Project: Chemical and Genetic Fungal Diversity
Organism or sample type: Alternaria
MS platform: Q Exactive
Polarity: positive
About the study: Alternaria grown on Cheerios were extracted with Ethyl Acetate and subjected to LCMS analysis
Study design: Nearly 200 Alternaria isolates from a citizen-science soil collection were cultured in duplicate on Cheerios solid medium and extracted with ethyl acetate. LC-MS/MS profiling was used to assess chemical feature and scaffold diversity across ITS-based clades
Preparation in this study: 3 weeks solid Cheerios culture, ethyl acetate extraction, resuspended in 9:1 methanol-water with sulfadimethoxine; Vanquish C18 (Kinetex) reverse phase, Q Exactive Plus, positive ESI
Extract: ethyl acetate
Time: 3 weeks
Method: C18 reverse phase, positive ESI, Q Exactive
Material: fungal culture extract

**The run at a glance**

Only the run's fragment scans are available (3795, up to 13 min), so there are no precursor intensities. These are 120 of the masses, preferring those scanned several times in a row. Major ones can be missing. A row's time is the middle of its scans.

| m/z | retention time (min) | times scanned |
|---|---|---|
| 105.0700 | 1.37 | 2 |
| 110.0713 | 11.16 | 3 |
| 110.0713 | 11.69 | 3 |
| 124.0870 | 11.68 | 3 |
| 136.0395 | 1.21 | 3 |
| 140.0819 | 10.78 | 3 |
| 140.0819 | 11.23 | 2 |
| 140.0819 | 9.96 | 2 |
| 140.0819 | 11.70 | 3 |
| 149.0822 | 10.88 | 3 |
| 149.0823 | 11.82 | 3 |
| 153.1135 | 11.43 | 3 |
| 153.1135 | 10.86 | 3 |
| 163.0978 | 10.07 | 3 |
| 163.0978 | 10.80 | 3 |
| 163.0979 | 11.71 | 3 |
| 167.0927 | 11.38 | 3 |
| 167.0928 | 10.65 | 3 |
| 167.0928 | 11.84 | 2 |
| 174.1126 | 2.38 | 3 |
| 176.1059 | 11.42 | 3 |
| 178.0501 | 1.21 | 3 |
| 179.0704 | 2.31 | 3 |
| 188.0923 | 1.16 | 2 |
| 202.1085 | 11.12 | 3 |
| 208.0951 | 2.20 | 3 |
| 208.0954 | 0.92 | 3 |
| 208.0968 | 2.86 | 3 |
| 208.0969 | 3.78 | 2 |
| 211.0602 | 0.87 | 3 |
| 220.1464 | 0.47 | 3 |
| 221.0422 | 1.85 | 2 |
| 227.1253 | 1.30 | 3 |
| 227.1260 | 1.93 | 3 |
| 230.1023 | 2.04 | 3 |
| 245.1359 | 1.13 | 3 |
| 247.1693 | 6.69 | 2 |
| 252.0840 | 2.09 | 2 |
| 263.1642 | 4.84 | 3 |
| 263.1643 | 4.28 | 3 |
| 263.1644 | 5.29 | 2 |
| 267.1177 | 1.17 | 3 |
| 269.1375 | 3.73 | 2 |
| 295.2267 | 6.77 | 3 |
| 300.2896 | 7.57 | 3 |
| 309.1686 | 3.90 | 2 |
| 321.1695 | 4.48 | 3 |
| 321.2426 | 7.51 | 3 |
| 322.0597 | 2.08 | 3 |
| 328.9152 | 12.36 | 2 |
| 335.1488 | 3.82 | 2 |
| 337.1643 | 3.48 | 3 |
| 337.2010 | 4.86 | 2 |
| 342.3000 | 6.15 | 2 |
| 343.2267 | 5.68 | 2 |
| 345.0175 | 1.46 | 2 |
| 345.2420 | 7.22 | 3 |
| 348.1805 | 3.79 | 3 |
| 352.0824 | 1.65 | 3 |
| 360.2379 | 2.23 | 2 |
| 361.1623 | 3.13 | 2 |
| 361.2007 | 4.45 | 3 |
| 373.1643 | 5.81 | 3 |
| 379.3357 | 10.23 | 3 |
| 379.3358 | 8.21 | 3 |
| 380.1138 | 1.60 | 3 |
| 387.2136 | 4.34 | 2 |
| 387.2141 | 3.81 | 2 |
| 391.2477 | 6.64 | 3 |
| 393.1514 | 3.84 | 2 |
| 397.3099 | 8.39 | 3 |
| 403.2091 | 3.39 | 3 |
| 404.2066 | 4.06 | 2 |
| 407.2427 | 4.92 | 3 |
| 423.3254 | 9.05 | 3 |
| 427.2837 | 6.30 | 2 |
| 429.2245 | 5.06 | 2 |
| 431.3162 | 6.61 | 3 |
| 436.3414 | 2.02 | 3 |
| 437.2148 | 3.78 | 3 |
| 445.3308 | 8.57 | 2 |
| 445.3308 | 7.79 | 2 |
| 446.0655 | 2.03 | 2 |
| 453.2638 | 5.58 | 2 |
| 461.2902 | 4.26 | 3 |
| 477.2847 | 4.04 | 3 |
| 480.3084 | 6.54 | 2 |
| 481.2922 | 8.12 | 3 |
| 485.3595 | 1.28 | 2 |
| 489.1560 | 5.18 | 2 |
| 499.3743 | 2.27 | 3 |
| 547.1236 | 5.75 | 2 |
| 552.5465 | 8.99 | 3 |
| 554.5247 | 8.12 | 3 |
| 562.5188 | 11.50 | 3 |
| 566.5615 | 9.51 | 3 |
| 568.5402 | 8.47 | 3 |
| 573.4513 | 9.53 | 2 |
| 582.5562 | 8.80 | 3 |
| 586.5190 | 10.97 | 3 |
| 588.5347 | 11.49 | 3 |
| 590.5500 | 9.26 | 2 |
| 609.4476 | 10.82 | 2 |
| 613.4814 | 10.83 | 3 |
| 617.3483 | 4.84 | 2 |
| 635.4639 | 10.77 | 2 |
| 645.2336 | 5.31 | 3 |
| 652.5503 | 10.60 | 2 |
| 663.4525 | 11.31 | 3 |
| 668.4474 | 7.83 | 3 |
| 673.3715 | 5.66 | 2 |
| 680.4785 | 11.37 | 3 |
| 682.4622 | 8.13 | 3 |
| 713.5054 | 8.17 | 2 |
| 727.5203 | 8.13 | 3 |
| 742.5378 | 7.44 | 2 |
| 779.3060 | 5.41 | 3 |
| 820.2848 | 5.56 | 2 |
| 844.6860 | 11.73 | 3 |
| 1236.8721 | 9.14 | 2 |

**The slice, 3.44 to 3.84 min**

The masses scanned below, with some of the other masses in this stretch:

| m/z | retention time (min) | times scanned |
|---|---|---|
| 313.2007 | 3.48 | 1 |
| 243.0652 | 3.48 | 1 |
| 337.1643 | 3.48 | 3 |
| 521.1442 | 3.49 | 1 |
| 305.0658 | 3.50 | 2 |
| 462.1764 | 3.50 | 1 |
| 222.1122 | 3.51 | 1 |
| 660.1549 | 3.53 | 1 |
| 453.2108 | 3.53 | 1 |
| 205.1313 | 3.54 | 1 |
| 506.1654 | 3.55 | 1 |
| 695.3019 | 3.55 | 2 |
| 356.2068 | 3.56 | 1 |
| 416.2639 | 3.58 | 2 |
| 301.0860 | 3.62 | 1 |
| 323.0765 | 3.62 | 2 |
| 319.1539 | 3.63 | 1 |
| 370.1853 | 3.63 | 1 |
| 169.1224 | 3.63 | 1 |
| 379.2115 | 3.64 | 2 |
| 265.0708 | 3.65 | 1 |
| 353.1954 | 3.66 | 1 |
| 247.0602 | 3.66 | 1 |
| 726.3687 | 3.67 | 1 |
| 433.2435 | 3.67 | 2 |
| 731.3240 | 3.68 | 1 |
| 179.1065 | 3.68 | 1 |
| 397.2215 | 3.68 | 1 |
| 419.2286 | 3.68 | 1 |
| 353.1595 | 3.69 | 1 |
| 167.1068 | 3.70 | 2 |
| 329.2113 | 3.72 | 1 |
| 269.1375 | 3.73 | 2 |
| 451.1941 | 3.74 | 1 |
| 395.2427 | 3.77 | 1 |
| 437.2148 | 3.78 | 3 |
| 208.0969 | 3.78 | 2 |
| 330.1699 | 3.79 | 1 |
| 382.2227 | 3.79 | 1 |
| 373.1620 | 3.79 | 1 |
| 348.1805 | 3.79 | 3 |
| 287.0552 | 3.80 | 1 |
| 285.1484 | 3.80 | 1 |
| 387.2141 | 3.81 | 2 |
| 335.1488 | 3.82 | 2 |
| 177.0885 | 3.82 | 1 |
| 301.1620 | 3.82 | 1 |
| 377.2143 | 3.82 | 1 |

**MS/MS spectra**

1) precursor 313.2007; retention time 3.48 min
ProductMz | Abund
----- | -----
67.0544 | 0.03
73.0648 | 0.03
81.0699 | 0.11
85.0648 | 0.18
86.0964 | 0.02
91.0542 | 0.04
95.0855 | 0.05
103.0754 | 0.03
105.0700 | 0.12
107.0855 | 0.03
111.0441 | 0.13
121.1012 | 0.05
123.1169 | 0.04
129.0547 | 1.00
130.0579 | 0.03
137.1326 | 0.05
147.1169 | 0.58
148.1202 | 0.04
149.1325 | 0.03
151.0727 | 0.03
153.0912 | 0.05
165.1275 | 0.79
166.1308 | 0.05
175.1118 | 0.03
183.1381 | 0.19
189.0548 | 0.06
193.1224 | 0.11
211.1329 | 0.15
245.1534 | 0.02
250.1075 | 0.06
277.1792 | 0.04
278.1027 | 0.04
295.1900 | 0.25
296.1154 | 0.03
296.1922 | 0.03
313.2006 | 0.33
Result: Tentative composition C17H29O5+.
Peaks: 81.0699 C6H9+ | 85.0648 C5H9O+ | 91.0542 C7H7+ | 95.0855 C7H11+ | 105.0700 C8H9+ | 111.0441 C6H7O2+ | 129.0547 C6H9O3+ | 137.1326 C10H17+ | 147.1169 C11H15+ | 153.0912 C9H13O2+ | 165.1275 C11H17O+ | 183.1381 C11H19O2+ | 193.1224 C12H17O2+ | 211.1329 C12H19O3+ | 295.1900 C17H27O4+ (loss of H2O) | 313.2006 C17H29O5+ (precursor)

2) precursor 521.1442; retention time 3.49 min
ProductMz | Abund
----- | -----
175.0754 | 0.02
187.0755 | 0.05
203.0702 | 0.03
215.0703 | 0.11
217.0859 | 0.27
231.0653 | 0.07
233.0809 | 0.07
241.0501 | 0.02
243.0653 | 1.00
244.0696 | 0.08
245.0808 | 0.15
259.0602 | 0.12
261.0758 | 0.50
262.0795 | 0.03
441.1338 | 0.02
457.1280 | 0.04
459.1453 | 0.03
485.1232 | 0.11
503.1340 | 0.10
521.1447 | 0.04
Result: Tentative composition C28H25O10+.
Peaks: 187.0755 C12H11O2+ | 215.0703 C13H11O3+ | 217.0859 C13H13O3+ | 231.0653 C13H11O4+ | 233.0809 C13H13O4+ | 243.0653 C14H11O4+ | 245.0808 C14H13O4+ | 259.0602 C14H11O5+ | 261.0758 C14H13O5+ | 457.1280 C27H21O7+ (loss of CH2O2 + H2O) | 485.1232 C28H21O8+ (loss of 2 H2O) | 503.1340 C28H23O9+ (loss of H2O) | 521.1447 C28H25O10+ (precursor)

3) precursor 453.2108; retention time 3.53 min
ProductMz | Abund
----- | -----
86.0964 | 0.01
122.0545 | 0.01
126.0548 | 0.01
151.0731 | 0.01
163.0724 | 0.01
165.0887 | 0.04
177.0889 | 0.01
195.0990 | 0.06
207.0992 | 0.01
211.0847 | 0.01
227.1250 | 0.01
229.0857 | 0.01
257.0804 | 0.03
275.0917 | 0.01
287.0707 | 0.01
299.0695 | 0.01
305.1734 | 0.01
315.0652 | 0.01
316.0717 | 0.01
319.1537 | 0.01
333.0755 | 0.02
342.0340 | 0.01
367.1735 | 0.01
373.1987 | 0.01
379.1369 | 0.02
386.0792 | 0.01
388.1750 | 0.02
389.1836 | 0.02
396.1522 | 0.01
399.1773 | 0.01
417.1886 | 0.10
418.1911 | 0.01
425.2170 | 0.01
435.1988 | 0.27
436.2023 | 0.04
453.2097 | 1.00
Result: Likely formula C21H34O9 ([M+Na]+, ion C21H34NaO9+).
Peaks: 163.0724 C8H12NaO2+ | 165.0887 C8H14NaO2+ | 195.0990 C9H16NaO3+ | 227.1250 C10H20NaO4+ | 379.1369 C17H24NaO8+ (loss of C4H10O) | 435.1988 C21H32NaO8+ (loss of H2O) | 453.2097 C21H34NaO9+ (precursor)

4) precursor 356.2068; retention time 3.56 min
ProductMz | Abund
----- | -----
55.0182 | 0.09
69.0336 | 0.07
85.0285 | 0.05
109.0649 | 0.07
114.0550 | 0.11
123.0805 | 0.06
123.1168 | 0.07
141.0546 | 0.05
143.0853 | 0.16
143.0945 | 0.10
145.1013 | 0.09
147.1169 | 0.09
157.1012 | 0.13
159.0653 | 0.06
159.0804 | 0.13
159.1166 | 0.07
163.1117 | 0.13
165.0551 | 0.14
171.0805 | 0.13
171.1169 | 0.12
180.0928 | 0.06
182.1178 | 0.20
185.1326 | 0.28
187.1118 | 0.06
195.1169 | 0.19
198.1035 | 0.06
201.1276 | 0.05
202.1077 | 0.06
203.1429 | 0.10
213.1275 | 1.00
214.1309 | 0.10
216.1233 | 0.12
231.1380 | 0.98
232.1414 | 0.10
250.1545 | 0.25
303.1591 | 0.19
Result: Likely formula C18H26O6 ([M+NH4]+, ion C18H30NO6+).
Peaks: 55.0182 C3H3O+ | 69.0336 C4H5O+ | 85.0285 C4H5O2+ | 109.0649 C7H9O+ | 123.0805 C8H11O+ | 123.1168 C9H15+ | 141.0546 C7H9O3+ | 143.0853 C11H11+ | 145.1013 C11H13+ | 147.1169 C11H15+ | 157.1012 C12H13+ | 159.0653 C7H11O4+ | 159.0804 C11H11O+ | 159.1166 C12H15+ | 163.1117 C11H15O+ | 165.0551 C9H9O3+ | 171.0805 C12H11O+ | 171.1169 C13H15+ | 182.1178 C10H16NO2+ | 185.1326 C14H17+ | 187.1118 C13H15O+ | 195.1169 C15H15+ | 202.1077 C9H16NO4+ | 203.1429 C14H19O+ | 213.1275 C15H17O+ | 216.1233 C10H18NO4+ | 231.1380 C15H19O2+ | 303.1591 C18H23O4+ (loss of 2 H2O + NH3)

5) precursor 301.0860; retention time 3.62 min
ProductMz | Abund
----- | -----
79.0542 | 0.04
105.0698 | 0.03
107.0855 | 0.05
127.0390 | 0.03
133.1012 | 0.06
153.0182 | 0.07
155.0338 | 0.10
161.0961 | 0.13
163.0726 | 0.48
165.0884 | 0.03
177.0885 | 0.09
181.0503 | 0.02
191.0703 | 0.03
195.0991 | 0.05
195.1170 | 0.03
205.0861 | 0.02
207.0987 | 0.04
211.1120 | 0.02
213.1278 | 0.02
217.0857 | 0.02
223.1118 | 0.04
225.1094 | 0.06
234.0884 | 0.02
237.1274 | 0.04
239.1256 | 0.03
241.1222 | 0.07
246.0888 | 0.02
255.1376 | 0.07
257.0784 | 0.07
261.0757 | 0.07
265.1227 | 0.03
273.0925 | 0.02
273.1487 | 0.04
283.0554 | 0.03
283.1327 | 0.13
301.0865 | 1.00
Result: Tentative composition C20H13O3+. Another ion of the same compound would help confirm this.

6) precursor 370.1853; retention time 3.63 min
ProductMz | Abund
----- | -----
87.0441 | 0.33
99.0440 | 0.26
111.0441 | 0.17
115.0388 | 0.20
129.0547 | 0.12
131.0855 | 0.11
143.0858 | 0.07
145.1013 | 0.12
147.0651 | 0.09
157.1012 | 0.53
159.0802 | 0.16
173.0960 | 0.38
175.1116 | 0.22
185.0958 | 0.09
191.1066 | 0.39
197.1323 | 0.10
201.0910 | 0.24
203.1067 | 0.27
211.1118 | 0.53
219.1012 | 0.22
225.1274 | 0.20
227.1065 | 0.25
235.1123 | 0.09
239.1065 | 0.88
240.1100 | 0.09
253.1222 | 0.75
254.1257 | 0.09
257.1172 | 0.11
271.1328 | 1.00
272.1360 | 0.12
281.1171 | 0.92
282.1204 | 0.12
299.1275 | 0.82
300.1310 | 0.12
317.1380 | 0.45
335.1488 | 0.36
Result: Likely formula C18H24O7 ([M+NH4]+, ion C18H28NO7+).
Peaks: 87.0441 C4H7O2+ | 99.0440 C5H7O2+ | 111.0441 C6H7O2+ | 115.0388 C5H7O3+ | 129.0547 C6H9O3+ | 131.0855 C10H11+ | 143.0858 C11H11+ | 145.1013 C11H13+ | 147.0651 C6H11O4+ | 157.1012 C12H13+ | 159.0802 C11H11O+ | 173.0960 C12H13O+ | 175.1116 C12H15O+ | 185.0958 C13H13O+ | 191.1066 C12H15O2+ | 197.1323 C15H17+ | 201.0910 C13H13O2+ | 203.1067 C13H15O2+ | 211.1118 C15H15O+ | 219.1012 C13H15O3+ | 225.1274 C16H17O+ | 227.1065 C15H15O2+ | 235.1123 C17H15O+ | 239.1065 C16H15O2+ | 253.1222 C17H17O2+ | 257.1172 C16H17O3+ | 271.1328 C17H19O3+ | 281.1171 C18H17O3+ | 299.1275 C18H19O4+ | 317.1380 C18H21O5+ (loss of 2 H2O + NH3) | 335.1488 C18H23O6+ (loss of H2O + NH3)

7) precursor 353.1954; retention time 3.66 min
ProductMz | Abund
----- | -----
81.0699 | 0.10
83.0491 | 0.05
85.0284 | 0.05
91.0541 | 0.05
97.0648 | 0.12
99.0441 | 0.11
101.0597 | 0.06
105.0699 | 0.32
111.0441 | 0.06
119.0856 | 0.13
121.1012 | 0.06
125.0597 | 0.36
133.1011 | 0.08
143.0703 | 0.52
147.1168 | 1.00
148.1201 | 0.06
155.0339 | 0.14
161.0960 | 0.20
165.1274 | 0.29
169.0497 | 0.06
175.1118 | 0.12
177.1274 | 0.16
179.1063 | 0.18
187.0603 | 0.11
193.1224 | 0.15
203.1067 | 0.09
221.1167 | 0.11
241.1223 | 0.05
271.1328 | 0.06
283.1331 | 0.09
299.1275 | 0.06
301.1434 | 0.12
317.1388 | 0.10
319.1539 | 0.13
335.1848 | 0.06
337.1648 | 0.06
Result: Tentative composition C19H29O6+.
Peaks: 81.0699 C6H9+ | 83.0491 C5H7O+ | 85.0284 C4H5O2+ | 91.0541 C7H7+ | 97.0648 C6H9O+ | 99.0441 C5H7O2+ | 101.0597 C5H9O2+ | 105.0699 C8H9+ | 111.0441 C6H7O2+ | 119.0856 C9H11+ | 125.0597 C7H9O2+ | 133.1011 C10H13+ | 143.0703 C7H11O3+ | 147.1168 C11H15+ | 155.0339 C7H7O4+ | 161.0960 C11H13O+ | 165.1274 C11H17O+ | 169.0497 C8H9O4+ | 175.1118 C12H15O+ | 177.1274 C12H17O+ | 179.1063 C11H15O2+ | 187.0603 C8H11O5+ | 193.1224 C12H17O2+ | 203.1067 C13H15O2+ | 221.1167 C13H17O3+ | 241.1223 C16H17O2+ | 271.1328 C17H19O3+ | 283.1331 C18H19O3+ | 301.1434 C18H21O4+ | 319.1539 C18H23O5+ | 335.1848 C19H27O5+ (loss of H2O) | 337.1648 C18H25O6+ (loss of CH4)

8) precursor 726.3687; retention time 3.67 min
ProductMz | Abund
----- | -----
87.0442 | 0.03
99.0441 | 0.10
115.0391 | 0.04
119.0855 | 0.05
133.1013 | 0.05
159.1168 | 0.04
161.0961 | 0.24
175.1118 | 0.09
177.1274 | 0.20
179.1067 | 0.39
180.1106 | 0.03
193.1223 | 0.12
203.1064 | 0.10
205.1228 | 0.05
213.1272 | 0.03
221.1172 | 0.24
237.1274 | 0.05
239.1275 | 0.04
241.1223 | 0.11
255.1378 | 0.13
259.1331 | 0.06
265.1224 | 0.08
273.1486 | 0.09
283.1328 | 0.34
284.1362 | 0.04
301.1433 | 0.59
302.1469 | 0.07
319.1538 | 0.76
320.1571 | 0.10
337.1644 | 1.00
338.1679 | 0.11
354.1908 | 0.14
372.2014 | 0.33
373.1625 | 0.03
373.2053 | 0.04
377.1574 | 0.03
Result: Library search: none. Tentative formulas, best first: C36H56NO14+ 0.62. Top candidate: [M+NH4]+ of C36H52O14. Under C36H56NO14+: assigned ions: 372.2014 C18H30NO7+, 354.1908 C18H28NO6+, 337.1644 C18H25O6+, 319.1538 C18H23O5+, 301.1433 C18H21O4+, 283.1328 C18H19O3+, 273.1486 C17H21O3+, 265.1224 C18H17O2+, 259.1331 C16H19O3+, 255.1378 C17H19O2+, 241.1223 C16H17O2+, 237.1274 C17H17O+, 221.1172 C13H17O3+, 205.1228 C13H17O2+, 203.1064 C13H15O2+, 193.1223 C12H17O2+, 179.1067 C11H15O2+, 177.1274 C12H17O+, 175.1118 C12H15O+, 161.0961 C11H13O+, 159.1168 C12H15+, 133.1013 C10H13+, 119.0855 C9H11+, 115.0391 C5H7O3+, 99.0441 C5H7O2+.

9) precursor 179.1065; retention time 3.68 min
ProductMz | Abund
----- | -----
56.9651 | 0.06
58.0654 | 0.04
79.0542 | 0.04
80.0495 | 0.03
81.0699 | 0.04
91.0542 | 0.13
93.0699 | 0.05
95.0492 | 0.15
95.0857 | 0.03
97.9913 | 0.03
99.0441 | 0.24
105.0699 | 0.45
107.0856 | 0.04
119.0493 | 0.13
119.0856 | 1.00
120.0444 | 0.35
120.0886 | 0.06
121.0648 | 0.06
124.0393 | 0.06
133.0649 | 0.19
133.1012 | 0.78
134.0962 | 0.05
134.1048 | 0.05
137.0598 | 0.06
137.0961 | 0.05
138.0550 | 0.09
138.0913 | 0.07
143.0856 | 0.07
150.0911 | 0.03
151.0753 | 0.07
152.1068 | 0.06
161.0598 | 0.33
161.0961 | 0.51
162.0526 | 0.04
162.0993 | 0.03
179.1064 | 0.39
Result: Ion formula C11H15O2+; adduct and structure open. May be an in-source fragment.
Peaks: 81.0699 C6H9+ (loss of C5H6O2) | 91.0542 C7H7+ (loss of C4H8O2) | 93.0699 C7H9+ (loss of C4H6O2) | 95.0492 C6H7O+ (loss of C5H8O) | 99.0441 C5H7O2+ (loss of C6H8) | 105.0699 C8H9+ (loss of C3H6O2) | 119.0493 C8H7O+ (loss of C3H8O) | 119.0856 C9H11+ (loss of C2H4O2) | 121.0648 C8H9O+ (loss of C3H6O) | 133.0649 C9H9O+ (loss of C2H6O) | 133.1012 C10H13+ (loss of CH2O2) | 137.0598 C8H9O2+ (loss of C3H6) | 137.0961 C9H13O+ (loss of C2H2O) | 143.0856 C11H11+ (loss of 2 H2O) | 151.0753 C9H11O2+ (loss of C2H4) | 161.0961 C11H13O+ (loss of H2O) | 179.1064 C11H15O2+ (precursor)

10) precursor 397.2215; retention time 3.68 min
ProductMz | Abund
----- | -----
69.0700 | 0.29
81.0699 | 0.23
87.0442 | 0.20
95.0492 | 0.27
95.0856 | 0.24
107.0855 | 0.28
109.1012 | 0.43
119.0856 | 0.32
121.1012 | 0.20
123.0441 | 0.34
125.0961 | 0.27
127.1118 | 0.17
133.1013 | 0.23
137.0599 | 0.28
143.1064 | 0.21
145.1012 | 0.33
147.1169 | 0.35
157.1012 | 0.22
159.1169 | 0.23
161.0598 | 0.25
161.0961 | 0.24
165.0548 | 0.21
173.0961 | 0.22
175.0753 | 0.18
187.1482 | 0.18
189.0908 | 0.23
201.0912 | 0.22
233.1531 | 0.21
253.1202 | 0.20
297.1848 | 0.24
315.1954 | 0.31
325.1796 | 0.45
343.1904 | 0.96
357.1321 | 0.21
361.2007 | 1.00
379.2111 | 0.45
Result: Ion formula C21H33O7+; adduct and structure open.
Peaks: 69.0700 C5H9+ | 81.0699 C6H9+ | 87.0442 C4H7O2+ | 95.0492 C6H7O+ | 95.0856 C7H11+ | 107.0855 C8H11+ | 109.1012 C8H13+ | 119.0856 C9H11+ | 123.0441 C7H7O2+ | 125.0961 C8H13O+ | 127.1118 C8H15O+ | 133.1013 C10H13+ | 137.0599 C8H9O2+ | 143.1064 C8H15O2+ | 145.1012 C11H13+ | 147.1169 C11H15+ | 157.1012 C12H13+ | 159.1169 C12H15+ | 161.0598 C10H9O2+ | 161.0961 C11H13O+ | 165.0548 C9H9O3+ | 173.0961 C12H13O+ | 175.0753 C11H11O2+ | 187.1482 C14H19+ | 189.0908 C12H13O2+ | 201.0912 C13H13O2+ | 233.1531 C15H21O2+ | 297.1848 C20H25O2+ | 315.1954 C20H27O3+ | 325.1796 C21H25O3+ | 343.1904 C21H27O4+ (loss of 3 H2O) | 361.2007 C21H29O5+ (loss of 2 H2O) | 379.2111 C21H31O6+ (loss of H2O)

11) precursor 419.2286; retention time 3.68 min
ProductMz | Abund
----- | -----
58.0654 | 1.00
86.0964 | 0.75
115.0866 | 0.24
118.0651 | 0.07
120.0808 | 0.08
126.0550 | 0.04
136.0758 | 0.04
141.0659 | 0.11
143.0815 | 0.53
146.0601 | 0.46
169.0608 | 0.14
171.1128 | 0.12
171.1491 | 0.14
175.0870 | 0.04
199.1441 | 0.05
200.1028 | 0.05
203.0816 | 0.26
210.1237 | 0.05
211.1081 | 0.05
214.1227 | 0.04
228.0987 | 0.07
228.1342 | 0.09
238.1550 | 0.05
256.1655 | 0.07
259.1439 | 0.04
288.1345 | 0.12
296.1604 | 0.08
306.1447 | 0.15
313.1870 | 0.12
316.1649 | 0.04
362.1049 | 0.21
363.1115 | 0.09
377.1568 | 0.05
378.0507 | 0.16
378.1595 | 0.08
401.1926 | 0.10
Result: Likely formula C21H30N4O5 ([M+H]+, ion C21H31N4O5+).
Peaks: 58.0654 C3H8N+ | 86.0964 C5H12N+ | 115.0866 C5H11N2O+ | 118.0651 C8H8N+ | 120.0808 C8H10N+ | 126.0550 C6H8NO2+ | 141.0659 C6H9N2O2+ | 143.0815 C6H11N2O2+ | 146.0601 C9H8NO+ | 169.0608 C7H9N2O3+ | 171.1128 C8H15N2O2+ | 171.1491 C9H19N2O+ | 199.1441 C10H19N2O2+ | 200.1028 C8H14N3O3+ | 203.0816 C11H11N2O2+ | 210.1237 C10H16N3O2+ | 211.1081 C10H15N2O3+ | 214.1227 C14H16NO+ | 228.0987 C9H14N3O4+ | 228.1342 C10H18N3O3+ | 238.1550 C12H20N3O2+ | 256.1655 C12H22N3O3+ | 288.1345 C15H18N3O3+ | 296.1604 C14H22N3O4+ | 306.1447 C15H20N3O4+ | 313.1870 C14H25N4O4+ | 316.1649 C17H22N3O3+

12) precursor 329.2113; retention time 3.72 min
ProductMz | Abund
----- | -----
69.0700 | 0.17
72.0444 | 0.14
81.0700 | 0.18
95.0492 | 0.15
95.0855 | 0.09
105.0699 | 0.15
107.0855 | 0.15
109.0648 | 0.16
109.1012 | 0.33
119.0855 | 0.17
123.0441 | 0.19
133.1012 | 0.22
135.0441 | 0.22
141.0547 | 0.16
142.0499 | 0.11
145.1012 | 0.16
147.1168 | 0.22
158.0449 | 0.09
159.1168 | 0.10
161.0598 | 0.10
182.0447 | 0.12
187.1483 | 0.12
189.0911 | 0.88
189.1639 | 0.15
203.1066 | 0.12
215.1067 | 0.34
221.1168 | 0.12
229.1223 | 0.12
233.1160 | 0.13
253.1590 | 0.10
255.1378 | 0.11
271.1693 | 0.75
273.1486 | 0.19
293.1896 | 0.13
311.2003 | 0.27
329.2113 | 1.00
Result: Ion formula C21H29O3+; adduct and structure open.
Peaks: 69.0700 C5H9+ | 81.0700 C6H9+ | 95.0492 C6H7O+ | 95.0855 C7H11+ | 105.0699 C8H9+ | 107.0855 C8H11+ | 109.0648 C7H9O+ | 109.1012 C8H13+ | 119.0855 C9H11+ | 123.0441 C7H7O2+ | 133.1012 C10H13+ | 135.0441 C8H7O2+ | 141.0547 C7H9O3+ | 145.1012 C11H13+ | 147.1168 C11H15+ | 159.1168 C12H15+ | 161.0598 C10H9O2+ | 187.1483 C14H19+ | 189.0911 C12H13O2+ | 189.1639 C14H21+ | 203.1066 C13H15O2+ | 215.1067 C14H15O2+ | 221.1168 C13H17O3+ | 229.1223 C15H17O2+ | 253.1590 C18H21O+ (loss of C3H8O2) | 255.1378 C17H19O2+ (loss of C4H10O) | 271.1693 C18H23O2+ (loss of C3H6O) | 273.1486 C17H21O3+ (loss of C4H8) | 293.1896 C21H25O+ (loss of 2 H2O) | 311.2003 C21H27O2+ (loss of H2O) | 329.2113 C21H29O3+ (precursor)

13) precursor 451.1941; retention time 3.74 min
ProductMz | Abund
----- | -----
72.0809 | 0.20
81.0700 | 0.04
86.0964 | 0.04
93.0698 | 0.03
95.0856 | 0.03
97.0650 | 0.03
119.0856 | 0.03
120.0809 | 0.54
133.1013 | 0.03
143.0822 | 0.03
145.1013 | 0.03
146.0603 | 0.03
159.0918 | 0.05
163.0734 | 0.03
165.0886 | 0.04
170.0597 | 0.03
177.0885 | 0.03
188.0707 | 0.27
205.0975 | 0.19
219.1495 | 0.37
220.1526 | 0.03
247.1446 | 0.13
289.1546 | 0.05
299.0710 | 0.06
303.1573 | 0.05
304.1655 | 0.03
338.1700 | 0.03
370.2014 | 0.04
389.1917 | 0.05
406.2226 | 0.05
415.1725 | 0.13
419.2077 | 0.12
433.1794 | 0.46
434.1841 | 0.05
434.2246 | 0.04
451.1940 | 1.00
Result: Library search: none. Formula: undetermined. Precursor loses 2 H2O to 415.1725. Fragments with one fitting formula: 159.0918 C10H11N2+, 120.0809 C8H10N+, 119.0856 C9H11+, 97.0650 C6H9O+, 95.0856 C7H11+, 93.0698 C7H9+, 86.0964 C5H12N+, 81.0700 C6H9+, 72.0809 C4H10N+. Often a marker: 120.0809 (phenylalanine immonium); isomers are possible.

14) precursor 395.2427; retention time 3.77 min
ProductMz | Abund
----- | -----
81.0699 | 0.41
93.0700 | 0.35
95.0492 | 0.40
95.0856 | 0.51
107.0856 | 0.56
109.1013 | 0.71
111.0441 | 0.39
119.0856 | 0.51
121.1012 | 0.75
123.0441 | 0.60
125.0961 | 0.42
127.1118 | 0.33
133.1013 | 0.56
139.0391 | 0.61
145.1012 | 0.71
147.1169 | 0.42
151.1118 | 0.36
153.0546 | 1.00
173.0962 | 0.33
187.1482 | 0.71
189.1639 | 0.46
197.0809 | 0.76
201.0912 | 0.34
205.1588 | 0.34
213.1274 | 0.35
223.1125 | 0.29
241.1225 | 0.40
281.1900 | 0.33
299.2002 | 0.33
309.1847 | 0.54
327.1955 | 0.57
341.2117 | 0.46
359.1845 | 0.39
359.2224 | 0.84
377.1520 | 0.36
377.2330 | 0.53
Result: Ion formula C22H35O6+; adduct and structure open. Likely class: Prenol lipids.
Peaks: 81.0699 C6H9+ | 93.0700 C7H9+ | 95.0492 C6H7O+ | 95.0856 C7H11+ | 107.0856 C8H11+ | 109.1013 C8H13+ | 111.0441 C6H7O2+ | 119.0856 C9H11+ | 123.0441 C7H7O2+ | 125.0961 C8H13O+ | 127.1118 C8H15O+ | 133.1013 C10H13+ | 139.0391 C7H7O3+ | 145.1012 C11H13+ | 147.1169 C11H15+ | 151.1118 C10H15O+ | 153.0546 C8H9O3+ | 173.0962 C12H13O+ | 187.1482 C14H19+ | 189.1639 C14H21+ | 197.0809 C10H13O4+ | 201.0912 C13H13O2+ | 205.1588 C14H21O+ | 213.1274 C15H17O+ | 281.1900 C20H25O+ | 299.2002 C20H27O2+ | 309.1847 C21H25O2+ | 327.1955 C21H27O3+ | 341.2117 C22H29O3+ (loss of 3 H2O) | 359.2224 C22H31O4+ (loss of 2 H2O) | 377.2330 C22H33O5+ (loss of H2O)

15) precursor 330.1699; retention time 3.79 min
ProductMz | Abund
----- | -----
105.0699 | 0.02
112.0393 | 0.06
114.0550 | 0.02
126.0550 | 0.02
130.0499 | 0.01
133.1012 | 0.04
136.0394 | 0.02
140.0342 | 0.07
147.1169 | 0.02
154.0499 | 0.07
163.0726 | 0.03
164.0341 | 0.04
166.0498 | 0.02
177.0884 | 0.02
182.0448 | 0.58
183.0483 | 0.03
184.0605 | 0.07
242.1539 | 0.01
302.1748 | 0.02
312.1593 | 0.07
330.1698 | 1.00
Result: Ion formula C19H24NO4+; adduct and structure open.
Peaks: 112.0393 C5H6NO2+ | 133.1012 C10H13+ | 140.0342 C6H6NO3+ | 154.0499 C7H8NO3+ | 164.0341 C8H6NO3+ | 182.0448 C8H8NO4+ | 184.0605 C8H10NO4+ | 312.1593 C19H22NO3+ (loss of H2O) | 330.1698 C19H24NO4+ (precursor)

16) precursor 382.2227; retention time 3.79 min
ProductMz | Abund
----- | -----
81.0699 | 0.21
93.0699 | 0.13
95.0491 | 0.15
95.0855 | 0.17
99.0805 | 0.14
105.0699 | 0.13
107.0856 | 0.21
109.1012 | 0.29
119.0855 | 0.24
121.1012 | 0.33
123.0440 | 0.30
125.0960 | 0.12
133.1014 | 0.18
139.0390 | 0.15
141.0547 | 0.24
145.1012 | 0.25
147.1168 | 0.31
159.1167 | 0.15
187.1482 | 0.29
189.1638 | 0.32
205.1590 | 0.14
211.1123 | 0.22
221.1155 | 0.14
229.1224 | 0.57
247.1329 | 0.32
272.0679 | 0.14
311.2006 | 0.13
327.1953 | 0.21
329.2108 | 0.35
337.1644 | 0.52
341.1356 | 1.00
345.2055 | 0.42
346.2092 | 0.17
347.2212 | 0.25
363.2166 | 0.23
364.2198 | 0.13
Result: Tentative composition C20H32NO6+.
Peaks: 81.0699 C6H9+ | 93.0699 C7H9+ | 95.0491 C6H7O+ | 95.0855 C7H11+ | 99.0805 C6H11O+ | 105.0699 C8H9+ | 107.0856 C8H11+ | 109.1012 C8H13+ | 119.0855 C9H11+ | 123.0440 C7H7O2+ | 125.0960 C8H13O+ | 133.1014 C10H13+ | 139.0390 C7H7O3+ | 141.0547 C7H9O3+ | 145.1012 C11H13+ | 147.1168 C11H15+ | 159.1167 C12H15+ | 187.1482 C14H19+ | 189.1638 C14H21+ | 205.1590 C14H21O+ | 247.1329 C15H19O3+ | 337.1644 C18H25O6+ (loss of C2H7N)

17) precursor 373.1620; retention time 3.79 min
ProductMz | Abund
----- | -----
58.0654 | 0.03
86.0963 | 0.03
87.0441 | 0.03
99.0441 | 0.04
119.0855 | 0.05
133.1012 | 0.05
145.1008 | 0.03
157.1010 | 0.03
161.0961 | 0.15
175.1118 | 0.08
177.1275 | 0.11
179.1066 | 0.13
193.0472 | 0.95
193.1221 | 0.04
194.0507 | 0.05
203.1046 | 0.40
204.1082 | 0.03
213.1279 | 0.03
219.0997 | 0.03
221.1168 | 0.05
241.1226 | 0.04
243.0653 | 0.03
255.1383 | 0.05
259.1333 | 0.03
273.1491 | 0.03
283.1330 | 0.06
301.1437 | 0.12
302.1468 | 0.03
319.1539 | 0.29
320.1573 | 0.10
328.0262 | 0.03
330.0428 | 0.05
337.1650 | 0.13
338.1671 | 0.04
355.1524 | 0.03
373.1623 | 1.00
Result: Likely formula C19H26O6 ([M+Na]+, ion C19H26NaO6+).
Peaks: 99.0441 C5H7O2+ | 119.0855 C9H11+ | 133.1012 C10H13+ | 161.0961 C11H13O+ | 175.1118 C12H15O+ | 177.1275 C12H17O+ | 179.1066 C11H15O2+ | 193.0472 C8H10NaO4+ | 193.1221 C12H17O2+ | 203.1046 C11H16NaO2+ | 221.1168 C13H17O3+ | 241.1226 C16H17O2+ | 255.1383 C17H19O2+ | 283.1330 C18H19O3+ | 301.1437 C18H21O4+ | 319.1539 C18H23O5+ (loss of CH3NaO) | 337.1650 C18H25O6+ (loss of CHNa) | 373.1623 C19H26NaO6+ (precursor)

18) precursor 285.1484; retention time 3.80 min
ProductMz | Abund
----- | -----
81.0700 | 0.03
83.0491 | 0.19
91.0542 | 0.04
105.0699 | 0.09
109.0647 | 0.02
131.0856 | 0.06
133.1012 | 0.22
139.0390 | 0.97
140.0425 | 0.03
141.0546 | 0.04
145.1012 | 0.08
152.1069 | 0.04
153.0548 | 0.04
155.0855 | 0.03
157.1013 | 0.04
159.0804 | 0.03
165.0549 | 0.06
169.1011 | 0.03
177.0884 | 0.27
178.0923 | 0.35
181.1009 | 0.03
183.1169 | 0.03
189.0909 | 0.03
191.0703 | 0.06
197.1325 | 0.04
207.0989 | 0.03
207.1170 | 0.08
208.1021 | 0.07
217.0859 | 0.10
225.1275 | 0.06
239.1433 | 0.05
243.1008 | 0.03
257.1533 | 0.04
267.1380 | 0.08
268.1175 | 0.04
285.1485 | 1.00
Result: Ion formula C18H21O3+; adduct and structure open.
Peaks: 83.0491 C5H7O+ | 105.0699 C8H9+ | 131.0856 C10H11+ | 133.1012 C10H13+ | 139.0390 C7H7O3+ | 145.1012 C11H13+ | 153.0548 C8H9O3+ | 157.1013 C12H13+ | 165.0549 C9H9O3+ | 191.0703 C11H11O3+ (loss of C7H10) | 197.1325 C15H17+ (loss of C3H4O3) | 207.1170 C16H15+ (loss of C2H6O3) | 217.0859 C13H13O3+ (loss of C5H8) | 225.1275 C16H17O+ (loss of C2H4O2) | 239.1433 C17H19O+ (loss of CH2O2) | 257.1533 C17H21O2+ (loss of CO) | 267.1380 C18H19O2+ (loss of H2O) | 285.1485 C18H21O3+ (precursor)

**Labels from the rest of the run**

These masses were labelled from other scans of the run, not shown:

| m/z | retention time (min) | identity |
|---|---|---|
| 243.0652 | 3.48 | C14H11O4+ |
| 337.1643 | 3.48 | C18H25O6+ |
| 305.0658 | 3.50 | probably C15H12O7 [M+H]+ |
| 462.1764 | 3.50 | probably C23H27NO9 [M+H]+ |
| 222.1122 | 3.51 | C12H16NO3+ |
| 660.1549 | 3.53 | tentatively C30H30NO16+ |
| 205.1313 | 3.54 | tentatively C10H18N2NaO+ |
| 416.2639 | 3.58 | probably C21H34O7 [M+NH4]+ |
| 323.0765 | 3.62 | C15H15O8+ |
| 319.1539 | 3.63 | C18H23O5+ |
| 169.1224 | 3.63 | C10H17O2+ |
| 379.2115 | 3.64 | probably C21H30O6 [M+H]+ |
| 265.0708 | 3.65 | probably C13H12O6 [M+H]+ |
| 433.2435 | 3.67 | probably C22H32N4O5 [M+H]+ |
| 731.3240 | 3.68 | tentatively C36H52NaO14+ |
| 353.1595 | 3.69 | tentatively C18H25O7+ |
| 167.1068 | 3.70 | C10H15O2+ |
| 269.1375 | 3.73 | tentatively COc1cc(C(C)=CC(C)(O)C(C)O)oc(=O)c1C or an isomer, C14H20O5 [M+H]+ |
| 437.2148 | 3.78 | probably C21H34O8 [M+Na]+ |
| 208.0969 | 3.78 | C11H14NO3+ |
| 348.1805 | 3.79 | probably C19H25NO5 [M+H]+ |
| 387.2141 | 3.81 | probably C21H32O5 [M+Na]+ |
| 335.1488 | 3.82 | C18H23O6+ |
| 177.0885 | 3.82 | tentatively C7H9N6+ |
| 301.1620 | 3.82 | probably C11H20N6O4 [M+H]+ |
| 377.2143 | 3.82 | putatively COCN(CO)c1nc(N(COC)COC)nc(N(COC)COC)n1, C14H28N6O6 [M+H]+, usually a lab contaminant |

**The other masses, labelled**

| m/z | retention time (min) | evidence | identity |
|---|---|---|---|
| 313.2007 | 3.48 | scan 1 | tentatively C17H29O5+ |
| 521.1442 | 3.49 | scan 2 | tentatively C28H25O10+ |
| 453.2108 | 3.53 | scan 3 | probably C21H34O9 [M+Na]+ |
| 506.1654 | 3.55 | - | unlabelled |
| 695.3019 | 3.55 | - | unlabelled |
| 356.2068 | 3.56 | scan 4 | probably C18H26O6 [M+NH4]+ |
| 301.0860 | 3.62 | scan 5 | tentatively C20H13O3+ |
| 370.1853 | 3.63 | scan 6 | probably C18H24O7 [M+NH4]+ |
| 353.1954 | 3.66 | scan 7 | tentatively C19H29O6+ |
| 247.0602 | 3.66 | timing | probably [M+H-H2O]+ of the molecule that gives 265.0708 (C13H12O6) |
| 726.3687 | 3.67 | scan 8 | unlabelled |
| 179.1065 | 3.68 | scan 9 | C11H15O2+ |
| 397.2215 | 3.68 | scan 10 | C21H33O7+ |
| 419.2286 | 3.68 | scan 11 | probably C21H30N4O5 [M+H]+ |
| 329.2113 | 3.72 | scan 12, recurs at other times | C21H29O3+ (perhaps background, or a peak's tail) |
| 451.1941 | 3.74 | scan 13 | unlabelled |
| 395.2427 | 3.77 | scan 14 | C22H35O6+ |
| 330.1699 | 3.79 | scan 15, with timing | probably [M+H-H2O]+ of the molecule that gives 348.1805 (C19H25NO5) |
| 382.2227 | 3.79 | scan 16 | tentatively C20H32NO6+ |
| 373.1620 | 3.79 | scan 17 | probably C19H26O6 [M+Na]+ |
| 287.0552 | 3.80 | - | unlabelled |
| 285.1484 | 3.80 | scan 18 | C18H21O3+ |

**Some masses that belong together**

- At 3.65 min, 2 masses probably come from one molecule, C13H12O6: 265.0708 [M+H]+ and 247.0602 [M+H-H2O]+.
- At 3.79 min, 2 masses probably come from one molecule, C19H25NO5: 348.1805 [M+H]+ and 330.1699 [M+H-H2O]+.